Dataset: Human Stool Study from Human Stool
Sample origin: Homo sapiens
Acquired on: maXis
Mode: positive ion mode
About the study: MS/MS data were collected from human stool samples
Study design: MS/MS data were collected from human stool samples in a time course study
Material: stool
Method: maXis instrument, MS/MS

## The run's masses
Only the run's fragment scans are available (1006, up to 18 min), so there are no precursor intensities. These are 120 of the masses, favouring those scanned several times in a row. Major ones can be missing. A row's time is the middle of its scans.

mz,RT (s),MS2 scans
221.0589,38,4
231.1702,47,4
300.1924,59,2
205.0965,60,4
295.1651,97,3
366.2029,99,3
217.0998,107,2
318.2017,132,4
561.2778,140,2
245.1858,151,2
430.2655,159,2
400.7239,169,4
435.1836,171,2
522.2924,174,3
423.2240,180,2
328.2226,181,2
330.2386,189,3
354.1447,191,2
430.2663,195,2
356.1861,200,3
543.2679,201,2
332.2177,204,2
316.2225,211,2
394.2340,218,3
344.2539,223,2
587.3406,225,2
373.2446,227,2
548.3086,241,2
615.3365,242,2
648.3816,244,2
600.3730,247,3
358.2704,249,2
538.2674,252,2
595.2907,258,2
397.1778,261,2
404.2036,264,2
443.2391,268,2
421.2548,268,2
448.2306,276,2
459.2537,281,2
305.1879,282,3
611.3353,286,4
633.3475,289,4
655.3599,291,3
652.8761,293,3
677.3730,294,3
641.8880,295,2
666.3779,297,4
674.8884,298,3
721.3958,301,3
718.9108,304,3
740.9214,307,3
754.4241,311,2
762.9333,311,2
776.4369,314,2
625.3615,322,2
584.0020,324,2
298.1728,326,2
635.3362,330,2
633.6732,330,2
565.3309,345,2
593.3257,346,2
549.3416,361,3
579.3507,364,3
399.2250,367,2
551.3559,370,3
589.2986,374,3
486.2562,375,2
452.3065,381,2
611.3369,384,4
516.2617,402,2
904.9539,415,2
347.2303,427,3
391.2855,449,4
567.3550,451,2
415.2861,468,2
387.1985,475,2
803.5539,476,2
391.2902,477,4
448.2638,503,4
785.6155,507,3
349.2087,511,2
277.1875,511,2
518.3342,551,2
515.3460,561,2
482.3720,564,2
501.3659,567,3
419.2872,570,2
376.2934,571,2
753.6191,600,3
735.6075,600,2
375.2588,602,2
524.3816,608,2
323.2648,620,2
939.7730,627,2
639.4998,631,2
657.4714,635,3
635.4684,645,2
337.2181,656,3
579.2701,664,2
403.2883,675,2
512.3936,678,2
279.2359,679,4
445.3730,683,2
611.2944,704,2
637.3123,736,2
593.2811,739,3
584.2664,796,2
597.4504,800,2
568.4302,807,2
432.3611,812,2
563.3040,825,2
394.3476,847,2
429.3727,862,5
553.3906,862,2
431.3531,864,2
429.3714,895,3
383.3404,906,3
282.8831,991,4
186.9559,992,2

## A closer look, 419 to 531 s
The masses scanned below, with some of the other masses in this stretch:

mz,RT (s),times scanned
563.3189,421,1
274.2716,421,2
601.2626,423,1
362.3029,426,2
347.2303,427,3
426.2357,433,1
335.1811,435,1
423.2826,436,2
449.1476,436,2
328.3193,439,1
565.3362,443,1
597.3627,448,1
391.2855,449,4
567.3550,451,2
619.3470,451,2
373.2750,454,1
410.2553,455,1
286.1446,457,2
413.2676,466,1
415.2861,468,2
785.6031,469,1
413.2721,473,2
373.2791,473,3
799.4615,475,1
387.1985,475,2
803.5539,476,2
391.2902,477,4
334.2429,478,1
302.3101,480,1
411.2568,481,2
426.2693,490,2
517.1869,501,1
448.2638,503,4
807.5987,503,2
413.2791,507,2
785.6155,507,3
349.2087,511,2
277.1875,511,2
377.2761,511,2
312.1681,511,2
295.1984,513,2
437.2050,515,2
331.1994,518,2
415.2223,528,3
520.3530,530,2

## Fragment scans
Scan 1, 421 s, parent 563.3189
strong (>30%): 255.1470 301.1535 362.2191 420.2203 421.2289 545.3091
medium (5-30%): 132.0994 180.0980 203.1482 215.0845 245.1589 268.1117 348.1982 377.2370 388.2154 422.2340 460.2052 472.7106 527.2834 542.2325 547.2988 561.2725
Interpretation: Losses from the precursor: H2O to 545.3091.

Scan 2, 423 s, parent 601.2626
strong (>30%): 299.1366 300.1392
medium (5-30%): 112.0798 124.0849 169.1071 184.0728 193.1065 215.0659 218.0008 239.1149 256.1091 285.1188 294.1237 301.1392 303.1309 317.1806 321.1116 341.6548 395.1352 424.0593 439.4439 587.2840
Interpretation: Ion formula probably C33H37N4O7+. This ion alone may not settle the call.
Peaks:
  169.1071 C7H13N4O+
  215.0659 C8H11N2O5+
  256.1091 C14H14N3O2+
  285.1188 C11H17N4O5+
  294.1237 C17H16N3O2+
  317.1806 C13H25N4O5+

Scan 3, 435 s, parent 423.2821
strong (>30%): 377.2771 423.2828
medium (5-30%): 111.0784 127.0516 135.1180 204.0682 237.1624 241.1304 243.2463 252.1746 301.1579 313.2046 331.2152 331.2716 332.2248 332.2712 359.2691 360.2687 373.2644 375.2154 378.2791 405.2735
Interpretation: Ion formula probably C23H39N2O5+. A better scan would help confirm this.
Peaks:
  127.0516 C5H7N2O2+
  135.1180 C10H15+
  237.1624 C13H21N2O2+
  359.2691 C22H35N2O2+
  377.2771 C22H37N2O3+
  405.2735 C23H37N2O4+
  423.2828 precursor

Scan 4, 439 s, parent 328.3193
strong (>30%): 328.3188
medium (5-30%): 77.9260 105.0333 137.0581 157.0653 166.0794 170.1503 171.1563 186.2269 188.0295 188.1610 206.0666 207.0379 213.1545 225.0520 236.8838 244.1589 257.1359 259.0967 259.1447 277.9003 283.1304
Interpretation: Ion formula probably C20H42NO2+. A better scan would help confirm this.

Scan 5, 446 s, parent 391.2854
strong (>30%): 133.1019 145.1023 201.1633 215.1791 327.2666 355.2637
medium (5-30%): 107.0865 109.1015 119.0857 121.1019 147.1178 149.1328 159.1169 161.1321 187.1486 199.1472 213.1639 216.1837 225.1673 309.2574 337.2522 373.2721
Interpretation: 12-Ketolithocholic acid, C24H38O4, [M+H]+, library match (level 2). SMILES CC(CCC(=O)O)C1CCC2C3CCC4CC(O)CCC4(C)C3CC(=O)C12C. Class: Steroids and steroid derivatives.
Peaks:
  107.0865 C8H11+
  109.1015 C8H13+
  119.0857 C9H11+
  121.1019 C9H13+
  133.1019 C10H13+
  145.1023 C11H13+
  147.1178 C11H15+
  149.1328 C11H17+
  159.1169 C12H15+
  161.1321 C12H17+
  187.1486 C14H19+
  199.1472 C15H19+
  201.1633 C15H21+
  213.1639 C16H21+
  215.1791 C16H23+
  309.2574 C23H33+
  327.2666 C23H35O+
  337.2522 C24H33O+
  355.2637 C24H35O2+
  373.2721 C24H37O3+

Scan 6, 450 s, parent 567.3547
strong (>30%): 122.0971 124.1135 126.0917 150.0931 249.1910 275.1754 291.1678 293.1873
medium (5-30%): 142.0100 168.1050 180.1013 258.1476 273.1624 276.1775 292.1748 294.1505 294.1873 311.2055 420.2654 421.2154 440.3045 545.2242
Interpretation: Small ions: 124.1135 C8H14N+, 122.0971 C8H12N+.

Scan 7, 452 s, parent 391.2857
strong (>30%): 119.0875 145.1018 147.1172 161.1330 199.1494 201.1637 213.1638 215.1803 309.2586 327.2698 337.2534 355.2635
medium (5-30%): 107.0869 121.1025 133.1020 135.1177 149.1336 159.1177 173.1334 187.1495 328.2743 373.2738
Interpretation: Neutral formula C24H38O4 ([M+H]+); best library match 12-Ketolithocholic acid, SMILES CC(CCC(=O)O)C1CCC2C3CCC4CC(O)CCC4(C)C3CC(=O)C12C. (Lipids and lipid-like molecules > Steroids and steroid derivatives).
Peaks:
  107.0869 C8H11+
  121.1025 C9H13+
  133.1020 C10H13+
  135.1177 C10H15+
  145.1018 C11H13+
  147.1172 C11H15+
  149.1336 C11H17+
  159.1177 C12H15+
  161.1330 C12H17+
  173.1334 C13H17+
  187.1495 C14H19+
  199.1494 C15H19+
  201.1637 C15H21+
  213.1638 C16H21+
  215.1803 C16H23+
  309.2586 C23H33+
  327.2698 C23H35O+
  337.2534 C24H33O+
  355.2635 C24H35O2+
  373.2738 C24H37O3+

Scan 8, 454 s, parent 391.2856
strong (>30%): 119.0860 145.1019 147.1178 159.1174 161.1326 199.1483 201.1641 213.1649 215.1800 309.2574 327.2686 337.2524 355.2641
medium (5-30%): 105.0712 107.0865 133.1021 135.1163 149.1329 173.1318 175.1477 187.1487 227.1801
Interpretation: Putatively 12-Ketolithocholic acid (C24H38O4, [M+H]+): CC(CCC(=O)O)C1CCC2C3CCC4CC(O)CCC4(C)C3CC(=O)C12C. Belongs to Steroids and steroid derivatives.
Peaks:
  105.0712 C8H9+
  107.0865 C8H11+
  119.0860 C9H11+
  133.1021 C10H13+
  135.1163 C10H15+
  145.1019 C11H13+
  147.1178 C11H15+
  149.1329 C11H17+
  159.1174 C12H15+
  161.1326 C12H17+
  173.1318 C13H17+
  175.1477 C13H19+
  187.1487 C14H19+
  199.1483 C15H19+
  201.1641 C15H21+
  213.1649 C16H21+
  215.1800 C16H23+
  227.1801 C17H23+
  309.2574 C23H33+
  327.2686 C23H35O+
  337.2524 C24H33O+
  355.2641 C24H35O2+

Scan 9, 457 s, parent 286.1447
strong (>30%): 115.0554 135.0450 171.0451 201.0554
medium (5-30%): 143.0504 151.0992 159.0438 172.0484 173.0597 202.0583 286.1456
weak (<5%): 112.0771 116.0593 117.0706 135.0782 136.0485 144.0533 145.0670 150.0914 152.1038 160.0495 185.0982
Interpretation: Formula C17H19NO3, ion [M+H]+. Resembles Piperine (O=C(C=CC=Cc1ccc2c(c1)OCO2)N1CCCCC1) but not peak for peak; possibly an isomer. Compound class: Alkaloids and derivatives.
Peaks:
  112.0771 C6H10NO+
  115.0554 C9H7+
  117.0706 C9H9+
  135.0450 C8H7O2+
  143.0504 C10H7O+
  150.0914 C9H12NO+
  159.0438 C10H7O2+
  171.0451 C11H7O2+
  173.0597 C11H9O2+
  185.0982 C13H13O+
  201.0554 C12H9O3+
  286.1456 precursor

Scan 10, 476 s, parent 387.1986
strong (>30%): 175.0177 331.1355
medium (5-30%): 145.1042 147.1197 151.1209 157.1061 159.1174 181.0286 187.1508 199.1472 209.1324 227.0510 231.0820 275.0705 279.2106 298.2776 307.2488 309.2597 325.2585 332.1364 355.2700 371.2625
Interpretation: Formula candidates: C23H31O3S+, score 0.36. Losses from the precursor: C4H8 to 331.1355.

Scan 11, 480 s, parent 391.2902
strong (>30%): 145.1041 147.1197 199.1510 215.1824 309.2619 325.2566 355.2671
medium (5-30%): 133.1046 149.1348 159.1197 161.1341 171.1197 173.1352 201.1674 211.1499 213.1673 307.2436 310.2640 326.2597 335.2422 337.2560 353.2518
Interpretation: Losses from the precursor: 2 H2O to 355.2671, 3 H2O to 337.2560.

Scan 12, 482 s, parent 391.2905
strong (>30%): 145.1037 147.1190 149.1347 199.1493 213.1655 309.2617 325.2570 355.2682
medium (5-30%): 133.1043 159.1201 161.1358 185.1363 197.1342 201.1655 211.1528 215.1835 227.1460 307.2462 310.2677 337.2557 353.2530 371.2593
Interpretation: Formula candidates: C21H43O4S+, score 0.08. Losses from the precursor: 2 H2O to 355.2682.

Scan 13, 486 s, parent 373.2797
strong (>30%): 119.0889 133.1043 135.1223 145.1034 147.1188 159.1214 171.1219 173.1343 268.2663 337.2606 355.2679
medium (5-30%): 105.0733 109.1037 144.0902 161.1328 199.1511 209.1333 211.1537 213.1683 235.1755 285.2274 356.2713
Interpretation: Formula candidates: C18H37N4O4+, score 0.14. Losses from the precursor: H2O to 355.2679, 2 H2O to 337.2606.

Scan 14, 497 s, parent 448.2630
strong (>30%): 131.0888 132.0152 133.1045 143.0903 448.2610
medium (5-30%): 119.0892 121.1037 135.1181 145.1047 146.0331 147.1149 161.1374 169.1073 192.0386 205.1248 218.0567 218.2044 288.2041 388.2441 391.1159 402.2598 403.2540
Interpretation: Losses from the precursor: CH2O2 to 402.2598, C2H4O2 to 388.2441. Small ions: 135.1181 C10H15+.

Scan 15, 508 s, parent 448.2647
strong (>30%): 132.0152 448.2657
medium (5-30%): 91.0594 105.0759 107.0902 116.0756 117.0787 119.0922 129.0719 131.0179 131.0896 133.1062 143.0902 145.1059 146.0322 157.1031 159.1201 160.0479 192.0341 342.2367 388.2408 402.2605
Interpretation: Losses from the precursor: CH2O2 to 402.2605, C2H4O2 to 388.2408.

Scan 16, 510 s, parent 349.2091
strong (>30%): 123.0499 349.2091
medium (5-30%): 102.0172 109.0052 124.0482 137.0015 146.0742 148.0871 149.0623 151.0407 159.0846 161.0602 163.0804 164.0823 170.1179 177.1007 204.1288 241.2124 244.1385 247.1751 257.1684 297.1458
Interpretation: Small ions: 102.0172 C3H4NO3+.

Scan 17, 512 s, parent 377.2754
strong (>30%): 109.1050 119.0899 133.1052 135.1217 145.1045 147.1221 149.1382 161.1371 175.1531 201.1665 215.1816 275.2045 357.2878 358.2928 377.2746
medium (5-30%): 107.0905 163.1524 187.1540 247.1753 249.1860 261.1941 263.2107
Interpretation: Small ions: 149.1382 C5H17N4O+.

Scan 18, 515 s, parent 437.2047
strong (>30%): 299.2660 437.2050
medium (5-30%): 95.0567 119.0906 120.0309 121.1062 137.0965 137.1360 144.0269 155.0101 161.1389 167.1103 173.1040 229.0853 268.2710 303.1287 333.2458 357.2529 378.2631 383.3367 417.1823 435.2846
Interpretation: Small ions: 161.1389 C6H17N4O+.

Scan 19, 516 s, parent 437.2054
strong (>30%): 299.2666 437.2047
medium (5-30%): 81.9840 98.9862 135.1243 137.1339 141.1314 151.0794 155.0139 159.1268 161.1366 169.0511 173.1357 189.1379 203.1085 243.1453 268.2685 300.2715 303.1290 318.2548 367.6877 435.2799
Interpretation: Small ions: 137.1339 C10H17+.

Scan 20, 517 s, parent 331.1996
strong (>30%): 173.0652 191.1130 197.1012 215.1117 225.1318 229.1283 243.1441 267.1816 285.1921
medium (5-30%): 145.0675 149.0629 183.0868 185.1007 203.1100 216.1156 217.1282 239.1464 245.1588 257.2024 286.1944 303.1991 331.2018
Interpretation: Losses from the precursor: CH2O2 to 285.1921, CH2O2 + H2O to 267.1816.

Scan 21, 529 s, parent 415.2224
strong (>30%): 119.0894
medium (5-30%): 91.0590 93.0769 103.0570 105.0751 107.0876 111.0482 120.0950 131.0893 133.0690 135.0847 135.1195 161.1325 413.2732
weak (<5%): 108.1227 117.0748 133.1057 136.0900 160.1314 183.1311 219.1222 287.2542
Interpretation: Ion formula probably C23H31N2O5+. The call may need more than this one scan. Much of the strong signal is not assigned to this ion.

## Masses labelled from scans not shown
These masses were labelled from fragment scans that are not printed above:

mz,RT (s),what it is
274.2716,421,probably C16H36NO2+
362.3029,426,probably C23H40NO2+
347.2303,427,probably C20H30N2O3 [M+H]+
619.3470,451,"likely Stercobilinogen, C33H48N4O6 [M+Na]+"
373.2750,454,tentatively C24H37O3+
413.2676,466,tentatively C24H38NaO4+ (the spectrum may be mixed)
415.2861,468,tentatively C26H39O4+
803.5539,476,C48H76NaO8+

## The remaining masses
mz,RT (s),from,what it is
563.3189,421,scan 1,unassigned
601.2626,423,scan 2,tentatively C33H37N4O7+
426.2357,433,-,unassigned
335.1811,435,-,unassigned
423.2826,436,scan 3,tentatively C23H39N2O5+
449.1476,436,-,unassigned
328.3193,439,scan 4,tentatively C20H42NO2+
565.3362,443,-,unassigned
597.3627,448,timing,probably [M+H]+ of the molecule that gives 619.3470 (likely Stercobilinogen)
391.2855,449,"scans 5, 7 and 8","putatively 12-Ketolithocholic acid, C24H38O4 [M+H]+"
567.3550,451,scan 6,unassigned
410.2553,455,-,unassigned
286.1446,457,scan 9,"tentatively Piperine or an isomer, C17H19NO3 [M+H]+"
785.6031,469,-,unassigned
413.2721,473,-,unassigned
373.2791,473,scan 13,unassigned
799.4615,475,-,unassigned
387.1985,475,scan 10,unassigned
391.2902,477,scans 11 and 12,unassigned
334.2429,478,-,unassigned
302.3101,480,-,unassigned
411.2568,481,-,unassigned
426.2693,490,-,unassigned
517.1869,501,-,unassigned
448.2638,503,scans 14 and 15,unassigned
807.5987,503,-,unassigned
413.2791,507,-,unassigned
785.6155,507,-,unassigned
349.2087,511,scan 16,unassigned
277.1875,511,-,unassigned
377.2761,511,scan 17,unassigned
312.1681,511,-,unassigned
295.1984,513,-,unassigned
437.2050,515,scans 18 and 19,unassigned
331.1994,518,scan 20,unassigned
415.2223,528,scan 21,tentatively C23H31N2O5+ (the spectrum may be mixed)
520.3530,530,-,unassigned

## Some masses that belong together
- At 451 s, 2 masses probably come from one molecule, likely Stercobilinogen (C33H48N4O6): 619.3470 [M+Na]+ and 597.3627 [M+H]+.